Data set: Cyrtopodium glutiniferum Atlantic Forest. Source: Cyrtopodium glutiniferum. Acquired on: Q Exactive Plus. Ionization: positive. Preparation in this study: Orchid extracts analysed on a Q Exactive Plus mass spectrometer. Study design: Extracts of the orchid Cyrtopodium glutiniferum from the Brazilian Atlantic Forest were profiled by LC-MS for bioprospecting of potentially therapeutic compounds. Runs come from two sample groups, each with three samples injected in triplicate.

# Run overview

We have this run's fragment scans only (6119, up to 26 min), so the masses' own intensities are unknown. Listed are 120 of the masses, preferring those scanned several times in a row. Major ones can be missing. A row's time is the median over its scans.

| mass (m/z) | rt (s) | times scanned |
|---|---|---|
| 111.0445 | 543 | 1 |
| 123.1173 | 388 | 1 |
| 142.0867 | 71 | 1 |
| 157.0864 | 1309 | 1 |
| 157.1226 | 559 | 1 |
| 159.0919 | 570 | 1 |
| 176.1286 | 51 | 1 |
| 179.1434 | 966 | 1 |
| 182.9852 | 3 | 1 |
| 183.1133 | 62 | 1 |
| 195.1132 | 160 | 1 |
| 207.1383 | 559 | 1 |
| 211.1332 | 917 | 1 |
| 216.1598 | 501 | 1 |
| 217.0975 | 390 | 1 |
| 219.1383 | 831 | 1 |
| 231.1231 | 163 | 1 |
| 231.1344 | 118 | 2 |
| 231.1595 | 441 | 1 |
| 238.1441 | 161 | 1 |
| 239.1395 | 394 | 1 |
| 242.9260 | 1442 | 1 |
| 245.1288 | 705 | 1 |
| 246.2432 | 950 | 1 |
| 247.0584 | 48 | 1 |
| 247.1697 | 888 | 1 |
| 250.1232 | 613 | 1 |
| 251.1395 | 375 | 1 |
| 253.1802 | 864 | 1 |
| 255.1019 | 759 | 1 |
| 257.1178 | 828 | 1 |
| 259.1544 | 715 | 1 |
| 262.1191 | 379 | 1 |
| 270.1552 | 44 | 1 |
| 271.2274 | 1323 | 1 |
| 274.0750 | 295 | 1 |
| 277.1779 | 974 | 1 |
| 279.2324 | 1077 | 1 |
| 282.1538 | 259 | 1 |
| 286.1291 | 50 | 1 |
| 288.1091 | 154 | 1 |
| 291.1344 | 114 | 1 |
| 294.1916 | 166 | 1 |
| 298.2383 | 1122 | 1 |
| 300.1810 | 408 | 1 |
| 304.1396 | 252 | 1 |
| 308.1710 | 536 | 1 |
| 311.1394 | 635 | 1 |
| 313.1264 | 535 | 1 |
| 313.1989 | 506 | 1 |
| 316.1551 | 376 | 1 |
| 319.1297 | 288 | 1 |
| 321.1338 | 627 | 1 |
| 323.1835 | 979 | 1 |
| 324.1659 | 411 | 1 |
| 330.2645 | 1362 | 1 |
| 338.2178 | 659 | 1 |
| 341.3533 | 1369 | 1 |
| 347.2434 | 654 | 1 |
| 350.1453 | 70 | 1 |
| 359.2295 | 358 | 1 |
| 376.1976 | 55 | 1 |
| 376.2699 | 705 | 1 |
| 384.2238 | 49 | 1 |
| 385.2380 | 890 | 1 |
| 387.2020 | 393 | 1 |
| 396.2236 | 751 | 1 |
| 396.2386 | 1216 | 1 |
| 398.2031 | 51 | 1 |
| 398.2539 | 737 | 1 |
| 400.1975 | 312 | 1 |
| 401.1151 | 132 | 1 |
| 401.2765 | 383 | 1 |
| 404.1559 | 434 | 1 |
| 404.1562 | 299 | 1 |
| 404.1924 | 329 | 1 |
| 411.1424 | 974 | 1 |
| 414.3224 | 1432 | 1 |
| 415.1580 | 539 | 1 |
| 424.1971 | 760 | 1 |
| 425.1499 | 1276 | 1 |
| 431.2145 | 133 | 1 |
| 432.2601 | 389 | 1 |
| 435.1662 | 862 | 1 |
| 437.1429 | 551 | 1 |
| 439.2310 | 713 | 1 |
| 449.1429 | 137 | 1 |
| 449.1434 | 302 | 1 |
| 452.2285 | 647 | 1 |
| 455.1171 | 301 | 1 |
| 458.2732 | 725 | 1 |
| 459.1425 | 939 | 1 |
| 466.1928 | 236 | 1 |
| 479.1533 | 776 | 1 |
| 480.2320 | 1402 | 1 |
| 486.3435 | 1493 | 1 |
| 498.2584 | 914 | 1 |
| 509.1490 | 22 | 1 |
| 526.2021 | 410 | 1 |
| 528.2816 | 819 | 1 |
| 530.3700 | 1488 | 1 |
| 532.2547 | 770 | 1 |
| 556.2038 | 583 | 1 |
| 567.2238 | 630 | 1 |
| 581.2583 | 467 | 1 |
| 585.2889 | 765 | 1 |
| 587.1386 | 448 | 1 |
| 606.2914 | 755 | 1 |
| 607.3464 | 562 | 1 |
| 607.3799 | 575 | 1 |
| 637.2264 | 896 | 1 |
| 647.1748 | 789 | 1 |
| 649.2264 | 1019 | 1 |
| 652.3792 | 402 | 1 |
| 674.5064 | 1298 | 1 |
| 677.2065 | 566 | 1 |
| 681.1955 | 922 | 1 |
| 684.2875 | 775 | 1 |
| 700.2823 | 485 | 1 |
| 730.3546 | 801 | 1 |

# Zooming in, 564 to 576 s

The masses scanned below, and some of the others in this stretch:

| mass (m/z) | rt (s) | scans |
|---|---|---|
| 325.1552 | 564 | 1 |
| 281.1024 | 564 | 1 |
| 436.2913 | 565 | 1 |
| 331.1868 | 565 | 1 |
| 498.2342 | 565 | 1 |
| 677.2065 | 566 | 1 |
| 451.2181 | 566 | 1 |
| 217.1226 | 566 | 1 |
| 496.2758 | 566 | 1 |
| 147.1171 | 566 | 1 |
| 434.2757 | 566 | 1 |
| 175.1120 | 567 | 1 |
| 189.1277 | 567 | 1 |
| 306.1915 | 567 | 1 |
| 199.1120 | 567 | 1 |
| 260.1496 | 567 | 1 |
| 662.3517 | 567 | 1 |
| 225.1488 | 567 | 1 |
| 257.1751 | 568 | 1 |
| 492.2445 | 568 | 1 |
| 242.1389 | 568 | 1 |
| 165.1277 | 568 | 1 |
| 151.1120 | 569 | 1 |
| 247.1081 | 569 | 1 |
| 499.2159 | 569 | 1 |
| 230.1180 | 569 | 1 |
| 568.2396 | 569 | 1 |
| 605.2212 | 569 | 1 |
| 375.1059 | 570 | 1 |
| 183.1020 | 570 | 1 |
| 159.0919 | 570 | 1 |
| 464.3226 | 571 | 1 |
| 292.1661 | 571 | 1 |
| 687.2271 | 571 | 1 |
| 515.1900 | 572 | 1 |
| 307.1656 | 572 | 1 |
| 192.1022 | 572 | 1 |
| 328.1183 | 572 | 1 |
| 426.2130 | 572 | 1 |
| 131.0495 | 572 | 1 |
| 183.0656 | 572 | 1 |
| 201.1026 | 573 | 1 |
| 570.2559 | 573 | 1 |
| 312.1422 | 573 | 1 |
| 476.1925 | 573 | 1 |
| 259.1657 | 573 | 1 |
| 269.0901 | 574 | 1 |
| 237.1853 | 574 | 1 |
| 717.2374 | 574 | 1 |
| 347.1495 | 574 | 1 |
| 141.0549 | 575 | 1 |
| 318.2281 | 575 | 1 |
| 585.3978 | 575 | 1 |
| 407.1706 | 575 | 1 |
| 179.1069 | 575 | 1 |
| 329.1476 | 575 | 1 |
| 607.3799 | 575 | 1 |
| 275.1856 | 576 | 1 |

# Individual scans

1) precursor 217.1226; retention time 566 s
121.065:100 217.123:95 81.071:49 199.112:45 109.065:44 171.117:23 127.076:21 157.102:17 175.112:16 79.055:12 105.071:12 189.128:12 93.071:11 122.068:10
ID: Composition C14H17O2+; not identified further.
Peak assignments:
217.123: precursor
199.112: C14H15O+
189.128: C13H17O+
175.112: C12H15O+
171.117: C13H15+
157.102: C12H13+
127.076: C7H11O2+
121.065: C8H9O+
109.065: C7H9O+
105.071: C8H9+
93.071: C7H9+
81.071: C6H9+
79.055: C6H7+

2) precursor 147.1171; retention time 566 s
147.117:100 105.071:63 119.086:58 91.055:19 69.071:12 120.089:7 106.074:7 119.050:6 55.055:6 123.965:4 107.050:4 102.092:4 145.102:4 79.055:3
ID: Composition C11H15+; not identified further.
Peak assignments:
147.117: precursor
119.086: C9H11+
105.071: C8H9+
91.055: C7H7+
79.055: C6H7+
69.071: C5H9+
55.055: C4H7+

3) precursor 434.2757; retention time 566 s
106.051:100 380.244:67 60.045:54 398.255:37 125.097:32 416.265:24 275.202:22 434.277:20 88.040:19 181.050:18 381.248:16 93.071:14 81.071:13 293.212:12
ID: C21H40NO8+; most likely C21H39NO8 as [M+H]+. No structure assigned.
Peak assignments:
434.277: precursor
398.255: C21H36NO6+
380.244: C21H34NO5+
293.212: C18H29O3+
275.202: C18H27O2+
181.050: C9H9O4+
125.097: C8H13O+
106.051: C3H8NO3+
93.071: C7H9+
88.040: C3H6NO2+
81.071: C6H9+
60.045: C2H6NO+

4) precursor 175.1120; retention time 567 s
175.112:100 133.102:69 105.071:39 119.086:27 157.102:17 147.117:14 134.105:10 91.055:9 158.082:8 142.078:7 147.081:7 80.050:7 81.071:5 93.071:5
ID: Composition C12H15O+; not identified further.
Peak assignments:
175.112: precursor
157.102: C12H13+
147.117: C11H15+
147.081: C10H11O+
142.078: C11H10+•
133.102: C10H13+
119.086: C9H11+
105.071: C8H9+
93.071: C7H9+
91.055: C7H7+
81.071: C6H9+

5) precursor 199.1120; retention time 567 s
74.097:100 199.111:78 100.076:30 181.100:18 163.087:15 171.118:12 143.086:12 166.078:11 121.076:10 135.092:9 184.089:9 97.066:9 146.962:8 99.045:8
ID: Composition C14H15O+; not identified further. This ion alone may not settle the call.

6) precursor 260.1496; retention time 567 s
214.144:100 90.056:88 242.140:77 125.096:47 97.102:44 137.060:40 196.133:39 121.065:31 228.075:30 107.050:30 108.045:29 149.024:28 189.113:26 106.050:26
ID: C12H22NO5+; most likely C12H21NO5 as [M+H]+. No structure assigned. Likely class: Carboxylic acids and derivatives.
Candidates for C12H21NO5 [M+H]+, with the chance of each:
CC(NC(=O)CCCCCCCC(=O)O)C(=O)O (in silico) (20%)
something else (80%)
Peak assignments:
242.140: C12H20NO4+
214.144: C11H20NO3+
196.133: C11H18NO2+
189.113: C9H17O4+
137.060: C8H9O2+
125.096: C8H13O+
121.065: C8H9O+
108.045: C6H6NO+
107.050: C7H7O+
106.050: C3H8NO3+
97.102: C7H13+
90.056: C3H8NO2+

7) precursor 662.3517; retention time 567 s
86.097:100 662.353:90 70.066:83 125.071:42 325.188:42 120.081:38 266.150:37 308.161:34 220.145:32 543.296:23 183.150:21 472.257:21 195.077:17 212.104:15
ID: C31H48N7O9+; most likely C31H47N7O9 as [M+H]+. No structure assigned. Likely class: Carboxylic acids and derivatives.
Peak assignments:
662.353: precursor
543.296: C27H39N6O6+
308.161: C13H20N6O3+•
266.150: C11H18N6O2+•
220.145: C12H18N3O+
212.104: C9H14N3O3+
195.077: C9H11N2O3+
183.150: C10H19N2O+
125.071: C6H9N2O+
120.081: C8H10N+
86.097: C5H12N+
70.066: C4H8N+

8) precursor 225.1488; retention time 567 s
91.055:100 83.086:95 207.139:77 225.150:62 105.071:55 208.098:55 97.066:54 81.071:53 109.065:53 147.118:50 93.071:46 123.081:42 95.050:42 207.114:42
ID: C13H21O3+; most likely C13H20O3 as [M+H]+. No structure assigned.
Candidates for C13H20O3 [M+H]+, with the chance of each:
Methyl jasmonate, CCC=CCC1C(=O)CCC1CC(=O)OC (16%)
6-[(E)-but-1-enyl]-5-[(Z)-but-2-enyl]-4-hydroxyoxan-2-one, CC=CCC1C(O)CC(=O)OC1C=CCC (5%)
something else (79%)
Peak assignments:
225.150: precursor
207.139: C13H19O2+
147.118: C11H15+
123.081: C8H11O+
109.065: C7H9O+
105.071: C8H9+
97.066: C6H9O+
95.050: C6H7O+
93.071: C7H9+
91.055: C7H7+
83.086: C6H11+
81.071: C6H9+

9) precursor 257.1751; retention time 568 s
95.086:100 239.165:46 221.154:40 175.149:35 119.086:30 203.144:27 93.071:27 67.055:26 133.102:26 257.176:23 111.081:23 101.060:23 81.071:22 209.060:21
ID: Composition C14H25O4+; not identified further.
Peak assignments:
257.176: precursor
239.165: C14H23O3+
221.154: C14H21O2+
203.144: C14H19O+
175.149: C13H19+
133.102: C10H13+
119.086: C9H11+
111.081: C7H11O+
101.060: C5H9O2+
95.086: C7H11+
93.071: C7H9+
81.071: C6H9+
67.055: C5H7+

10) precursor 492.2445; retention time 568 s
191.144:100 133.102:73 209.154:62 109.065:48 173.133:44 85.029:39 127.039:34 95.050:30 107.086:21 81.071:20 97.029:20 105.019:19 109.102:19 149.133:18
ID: C22H38NO11+; most likely C22H34O11 as [M+NH4]+. No structure assigned.
Peak assignments:
209.154: C13H21O2+
191.144: C13H19O+
173.133: C13H17+
149.133: C11H17+
133.102: C10H13+
127.039: C6H7O3+
109.102: C8H13+
109.065: C7H9O+
107.086: C8H11+
105.019: C3H5O4+
97.029: C5H5O2+
95.050: C6H7O+
85.029: C4H5O2+
81.071: C6H9+

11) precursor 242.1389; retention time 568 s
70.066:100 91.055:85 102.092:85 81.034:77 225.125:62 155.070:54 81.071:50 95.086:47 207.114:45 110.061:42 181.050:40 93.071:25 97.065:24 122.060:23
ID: Composition C12H20NO4+; not identified further.
Peak assignments:
155.070: C8H11O3+
97.065: C6H9O+
95.086: C7H11+
93.071: C7H9+
91.055: C7H7+
81.071: C6H9+
81.034: C5H5O+

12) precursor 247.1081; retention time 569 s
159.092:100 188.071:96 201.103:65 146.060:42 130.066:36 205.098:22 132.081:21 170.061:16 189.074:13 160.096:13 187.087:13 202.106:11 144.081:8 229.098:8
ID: [M+H]+, C13H14N2O3, CC(O)=NC(Cc1c[nH]c2ccccc12)C(=O)O, N-Acetyltryptophan [level 2]. (Organic acids and derivatives > Carboxylic acids and derivatives).
Peak assignments:
229.098: C13H13N2O2+
205.098: C11H13N2O2+
201.103: C12H13N2O+
188.071: C11H10NO2+ (piece *C(Cc1c[nH]c2ccccc12)C(=O)O)
187.087: C11H11N2O+
170.061: C11H8NO+
159.092: C10H11N2+ tryptophan immonium
146.060: C9H8NO+
144.081: C10H10N+
132.081: C9H10N+ (piece *Cc1c[nH]c2ccccc12)
130.066: C9H8N+ indolylmethyl (quinolinium)

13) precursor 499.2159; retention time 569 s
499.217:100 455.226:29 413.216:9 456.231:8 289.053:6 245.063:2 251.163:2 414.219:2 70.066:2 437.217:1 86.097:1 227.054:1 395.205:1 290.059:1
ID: C22H36NaO11+; most likely C22H36O11 as [M+Na]+. No structure assigned.

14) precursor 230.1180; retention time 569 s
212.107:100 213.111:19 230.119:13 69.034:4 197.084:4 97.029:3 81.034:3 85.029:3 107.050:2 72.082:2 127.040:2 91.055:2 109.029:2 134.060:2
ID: C14H16NO2+; most likely C14H15NO2 as [M+H]+. No structure assigned.
Candidates for C14H15NO2 [M+H]+, with the chance of each:
4-[(2-hydroxy-2-phenylethyl)amino]phenol, Oc1ccc(NCC(O)c2ccccc2)cc1 (19%)
something else (81%)
Peak assignments:
230.119: precursor
212.107: C14H14NO+
69.034: C4H5O+

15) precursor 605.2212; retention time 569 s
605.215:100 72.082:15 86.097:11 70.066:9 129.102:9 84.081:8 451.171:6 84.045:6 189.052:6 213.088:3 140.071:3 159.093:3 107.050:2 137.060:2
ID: Small ions: 159.093 C10H11N2+, 107.050 C7H7O+, 86.097 C5H12N+, 84.081 C5H10N+, 84.045 C4H6NO+, 72.082 C4H10N+, 70.066 C4H8N+. No confident formula. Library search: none.

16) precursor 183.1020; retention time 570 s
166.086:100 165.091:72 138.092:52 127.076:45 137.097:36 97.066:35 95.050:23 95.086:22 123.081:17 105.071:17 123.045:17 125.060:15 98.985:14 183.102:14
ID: C10H15O3+; most likely C10H14O3 as [M+H]+. No structure assigned.
Peak assignments:
183.102: precursor
165.091: C10H13O2+
137.097: C9H13O+
127.076: C7H11O2+
125.060: C7H9O2+
123.081: C8H11O+
123.045: C7H7O2+
105.071: C8H9+
97.066: C6H9O+
95.086: C7H11+
95.050: C6H7O+

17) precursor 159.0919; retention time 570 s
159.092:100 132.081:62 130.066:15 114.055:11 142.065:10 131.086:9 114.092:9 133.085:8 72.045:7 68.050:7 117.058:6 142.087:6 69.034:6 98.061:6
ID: C10H11N2+; most likely C10H10N2 as [M+H]+. No structure assigned.
Candidates for C10H10N2 [M+H]+, with the chance of each:
1,5-Naphthalenediamine, Nc1cccc2c(N)cccc12 (28%)
something else (72%)
Peak assignments:
159.092: precursor
142.065: C10H8N+
132.081: C9H10N+
130.066: C9H8N+
117.058: C8H7N+•
68.050: C4H6N+

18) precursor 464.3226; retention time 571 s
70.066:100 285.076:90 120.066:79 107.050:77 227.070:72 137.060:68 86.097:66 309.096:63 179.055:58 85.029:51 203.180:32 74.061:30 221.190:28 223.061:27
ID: Small ions: 120.066 C4H10NO3+, 107.050 C7H7O+, 86.097 C5H12N+, 85.029 C4H5O2+, 74.061 C3H8NO+, 70.066 C4H8N+. No confident formula. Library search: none.

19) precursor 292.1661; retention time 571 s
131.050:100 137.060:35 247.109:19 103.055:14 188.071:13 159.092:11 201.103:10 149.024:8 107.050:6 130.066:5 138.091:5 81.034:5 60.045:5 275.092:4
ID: Ion C15H22N3O3+; neutral C15H21N3O3, RDBE 7; structure open.
Peak assignments:
247.109: C13H15N2O3+
201.103: C12H13N2O+
188.071: C11H10NO2+
159.092: C10H11N2+
149.024: C8H5O3+
138.091: C8H12NO+
137.060: C8H9O2+
131.050: C9H7O+
130.066: C9H8N+
107.050: C7H7O+
103.055: C8H7+
81.034: C5H5O+
60.045: C2H6NO+

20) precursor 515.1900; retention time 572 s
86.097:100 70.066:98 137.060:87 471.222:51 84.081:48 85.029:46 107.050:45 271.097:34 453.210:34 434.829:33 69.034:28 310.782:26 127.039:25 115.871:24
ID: Elutes with scan 13, and the two masses fit one molecule, C22H36O11, as [M+Na]+ there and [M+K]+ here. Going by this scan only: [2M+Na]+ of C13H14N2O3, probably N-Acetyltryptophan, CC(=O)NC(Cc1c[nH]c2ccccc12)C(=O)O. This ion alone may not settle the call.
Peak assignments:
271.097: C15H12N4Na+
127.039: C6H7O3+
107.050: C7H7O+
86.097: C5H12N+
85.029: C4H5O2+
84.081: C5H10N+
70.066: C4H8N+
69.034: C4H5O+

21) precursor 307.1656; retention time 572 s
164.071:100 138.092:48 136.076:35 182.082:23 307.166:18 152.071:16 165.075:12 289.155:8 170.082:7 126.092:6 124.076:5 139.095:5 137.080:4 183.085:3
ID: Composition C16H23N2O4+; not identified further.
Peak assignments:
307.166: precursor
289.155: C16H21N2O3+
182.082: C9H12NO3+
170.082: C8H12NO3+
164.071: C9H10NO2+
152.071: C8H10NO2+
138.092: C8H12NO+
136.076: C8H10NO+
126.092: C7H12NO+
124.076: C7H10NO+

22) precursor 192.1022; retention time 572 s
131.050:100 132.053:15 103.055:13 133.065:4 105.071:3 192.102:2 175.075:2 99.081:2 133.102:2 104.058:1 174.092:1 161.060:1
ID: Composition C11H14NO2+; not identified further.
Peak assignments:
192.102: precursor
131.050: C9H7O+
103.055: C8H7+

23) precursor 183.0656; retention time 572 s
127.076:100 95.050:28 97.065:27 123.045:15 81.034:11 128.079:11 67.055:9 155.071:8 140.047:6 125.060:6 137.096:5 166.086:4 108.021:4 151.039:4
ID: Composition C9H11O4+; not identified further.
Peak assignments:
155.071: C8H11O3+
127.076: C7H11O2+
125.060: C7H9O2+
123.045: C7H7O2+
97.065: C6H9O+
95.050: C6H7O+
81.034: C5H5O+
67.055: C5H7+

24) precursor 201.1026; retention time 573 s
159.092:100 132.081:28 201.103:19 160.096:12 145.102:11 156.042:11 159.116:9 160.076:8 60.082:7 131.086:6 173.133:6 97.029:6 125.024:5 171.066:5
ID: Composition C12H13N2O+; not identified further.
Peak assignments:
201.103: precursor
160.076: C10H10NO+
159.092: C10H11N2+
145.102: C11H13+
132.081: C9H10N+
131.086: C10H11+

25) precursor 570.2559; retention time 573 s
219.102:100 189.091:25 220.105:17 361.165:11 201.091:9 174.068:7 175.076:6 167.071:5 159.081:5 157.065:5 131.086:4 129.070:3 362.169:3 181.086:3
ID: [M+NH4]+ of C27H36O12; a weak lead is 5'-Methoxyisolariciresinol 3alpha-O-beta-glucopyranoside, COc1cc2c(cc1O)C(c1cc(OC)c(O)c(OC)c1)C(COC1OC(CO)C(O)C(O)C1O)C(CO)C2 or something close to it. Likely class: Lignan glycosides.
Candidates for C27H36O12 [M+NH4]+, with the chance of each:
5'-Methoxyisolariciresinol 3alpha-O-beta-glucopyranoside, COc1cc2c(cc1O)C(c1cc(OC)c(O)c(OC)c1)C(COC1OC(CO)C(O)C(O)C1O)C(CO)C2 (17%)
Lyoniside, COc1cc(C2c3c(cc(OC)c(O)c3OC)CC(CO)C2COC2OCC(O)C(O)C2O)cc(OC)c1O (13%)
something else (70%)
Peak assignments:
219.102: C13H15O3+
201.091: C13H13O2+
189.091: C12H13O2+
175.076: C11H11O2+
167.071: C9H11O3+
159.081: C11H11O+
157.065: C11H9O+

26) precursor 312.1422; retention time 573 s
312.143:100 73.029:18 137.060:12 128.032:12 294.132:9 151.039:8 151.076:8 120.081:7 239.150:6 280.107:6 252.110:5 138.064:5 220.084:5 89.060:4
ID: C13H23NNaO6+; most likely C13H23NO6 as [M+Na]+. No structure assigned.
Candidates for C13H23NO6 [M+Na]+, with the chance of each:
O=C(O)CCCCCCCCC(=O)NC(CO)C(=O)O (in silico) (18%)
something else (82%)
Peak assignments:
312.143: precursor
294.132: C13H21NNaO5+
151.076: C9H11O2+
151.039: C8H7O3+
137.060: C8H9O2+
128.032: C3H7NNaO3+
120.081: C8H10N+
89.060: C4H9O2+
73.029: C3H5O2+

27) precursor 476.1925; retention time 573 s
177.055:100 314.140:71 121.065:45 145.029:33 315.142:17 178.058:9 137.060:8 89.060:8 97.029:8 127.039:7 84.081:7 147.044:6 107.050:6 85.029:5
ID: C24H30NO9+; most likely C24H29NO9 as [M+H]+. No structure assigned. Likely class: Organooxygen compounds.
Candidates for C24H29NO9 [M+H]+, with the chance of each:
COc1cc(C=CC(=O)NCCc2ccc(O)cc2)ccc1OC1OC(CO)C(O)C(O)C1O (47%)
N-feruloyl tyramine-4-O-glucoside, COc1cc(C=CC(=O)NCCc2ccc(OC3OC(CO)C(O)C(O)C3O)cc2)ccc1O (30%)
something else (23%)
Peak assignments:
314.140: C18H20NO4+
177.055: C10H9O3+
147.044: C9H7O2+
145.029: C9H5O2+
137.060: C8H9O2+
127.039: C6H7O3+
121.065: C8H9O+
107.050: C7H7O+
97.029: C5H5O2+
89.060: C4H9O2+
85.029: C4H5O2+
84.081: C5H10N+

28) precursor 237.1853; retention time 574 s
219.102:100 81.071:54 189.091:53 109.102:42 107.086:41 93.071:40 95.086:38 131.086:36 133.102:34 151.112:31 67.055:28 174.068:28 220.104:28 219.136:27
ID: C15H25O2+; most likely C15H24O2 as [M+H]+. No structure assigned.
Peak assignments:
151.112: C10H15O+
133.102: C10H13+
109.102: C8H13+
107.086: C8H11+
95.086: C7H11+
93.071: C7H9+
81.071: C6H9+
67.055: C5H7+

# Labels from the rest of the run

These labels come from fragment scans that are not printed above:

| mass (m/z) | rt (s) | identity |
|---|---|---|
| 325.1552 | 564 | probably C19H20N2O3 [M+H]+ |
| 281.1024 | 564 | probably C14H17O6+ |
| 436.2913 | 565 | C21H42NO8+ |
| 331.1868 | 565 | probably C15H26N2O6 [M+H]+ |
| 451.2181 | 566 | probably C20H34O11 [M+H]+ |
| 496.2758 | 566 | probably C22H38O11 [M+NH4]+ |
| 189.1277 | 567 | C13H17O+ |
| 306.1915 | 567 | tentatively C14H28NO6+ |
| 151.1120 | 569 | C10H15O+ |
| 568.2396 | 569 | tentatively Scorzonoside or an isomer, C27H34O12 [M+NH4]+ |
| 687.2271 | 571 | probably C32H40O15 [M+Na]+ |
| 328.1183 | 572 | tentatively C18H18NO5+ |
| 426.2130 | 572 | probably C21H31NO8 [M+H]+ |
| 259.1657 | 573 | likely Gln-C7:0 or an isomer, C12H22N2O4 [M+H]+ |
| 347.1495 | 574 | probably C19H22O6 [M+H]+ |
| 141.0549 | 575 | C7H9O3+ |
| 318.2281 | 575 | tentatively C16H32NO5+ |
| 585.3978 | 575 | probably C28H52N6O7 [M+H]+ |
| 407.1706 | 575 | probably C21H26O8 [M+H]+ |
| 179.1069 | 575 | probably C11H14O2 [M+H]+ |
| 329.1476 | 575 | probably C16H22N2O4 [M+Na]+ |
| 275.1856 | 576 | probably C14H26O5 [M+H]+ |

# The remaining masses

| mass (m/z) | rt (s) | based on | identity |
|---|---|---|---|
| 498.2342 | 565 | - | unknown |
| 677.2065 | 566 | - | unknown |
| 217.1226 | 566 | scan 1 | C14H17O2+ |
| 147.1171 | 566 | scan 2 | C11H15+ |
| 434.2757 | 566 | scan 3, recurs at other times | probably C21H39NO8 [M+H]+ (perhaps background, or a peak's tail) |
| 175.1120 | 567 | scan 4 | C12H15O+ |
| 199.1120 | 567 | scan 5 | probably C14H15O+ |
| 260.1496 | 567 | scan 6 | probably C12H21NO5 [M+H]+ |
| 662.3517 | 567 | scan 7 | probably C31H47N7O9 [M+H]+ |
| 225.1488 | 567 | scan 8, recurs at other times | probably C13H20O3 [M+H]+ (perhaps background, or a peak's tail) |
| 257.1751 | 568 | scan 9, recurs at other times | C14H25O4+ (perhaps background, or a peak's tail) |
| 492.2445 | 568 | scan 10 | probably C22H34O11 [M+NH4]+ |
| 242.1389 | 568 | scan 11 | C12H20NO4+ |
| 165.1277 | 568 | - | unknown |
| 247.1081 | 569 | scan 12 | putatively N-Acetyltryptophan, C13H14N2O3 [M+H]+ |
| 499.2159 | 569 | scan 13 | probably C22H36O11 [M+Na]+ |
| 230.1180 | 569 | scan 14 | probably C14H15NO2 [M+H]+ |
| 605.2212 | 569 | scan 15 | unknown |
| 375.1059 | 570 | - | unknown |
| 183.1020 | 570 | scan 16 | probably C10H14O3 [M+H]+ |
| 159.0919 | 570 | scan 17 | probably C10H10N2 [M+H]+ |
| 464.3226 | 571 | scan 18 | unknown |
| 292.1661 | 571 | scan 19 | C15H22N3O3+ |
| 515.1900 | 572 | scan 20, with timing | likely N-Acetyltryptophan, C13H14N2O3 [2M+Na]+, though it may just be [M+K]+ of the molecule that gives 499.2159 (C22H36O11) |
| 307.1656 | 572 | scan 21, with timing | probably [M+H]+ of the molecule that gives 329.1476 (C16H22N2O4) |
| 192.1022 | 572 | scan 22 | C11H14NO2+ |
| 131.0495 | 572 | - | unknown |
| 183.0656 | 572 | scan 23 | C9H11O4+ |
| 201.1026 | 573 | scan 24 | C12H13N2O+ |
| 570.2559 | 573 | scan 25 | tentatively 5'-Methoxyisolariciresinol 3alpha-O-beta-glucopyranoside or an isomer, C27H36O12 [M+NH4]+ |
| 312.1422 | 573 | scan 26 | probably C13H23NO6 [M+Na]+ |
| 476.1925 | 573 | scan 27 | probably C24H29NO9 [M+H]+ |
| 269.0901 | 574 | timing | probably [M+Na]+ of the molecule that gives 247.1081 (putatively N-Acetyltryptophan) |
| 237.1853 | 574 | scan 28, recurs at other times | probably C15H24O2 [M+H]+ (perhaps background, or a peak's tail) |
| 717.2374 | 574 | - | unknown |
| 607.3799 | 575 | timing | probably [M+Na]+ of the molecule that gives 585.3978 (C28H52N6O7) |

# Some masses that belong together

- At 569 s, 2 masses probably come from one molecule, putatively N-Acetyltryptophan (C13H14N2O3): 247.1081 [M+H]+ and 269.0901 [M+Na]+.
- At 575 s, 2 masses probably come from one molecule, C28H52N6O7: 585.3978 [M+H]+ and 607.3799 [M+Na]+.
- At 575 s, 2 masses probably come from one molecule, C16H22N2O4: 329.1476 [M+Na]+ and 307.1656 [M+H]+.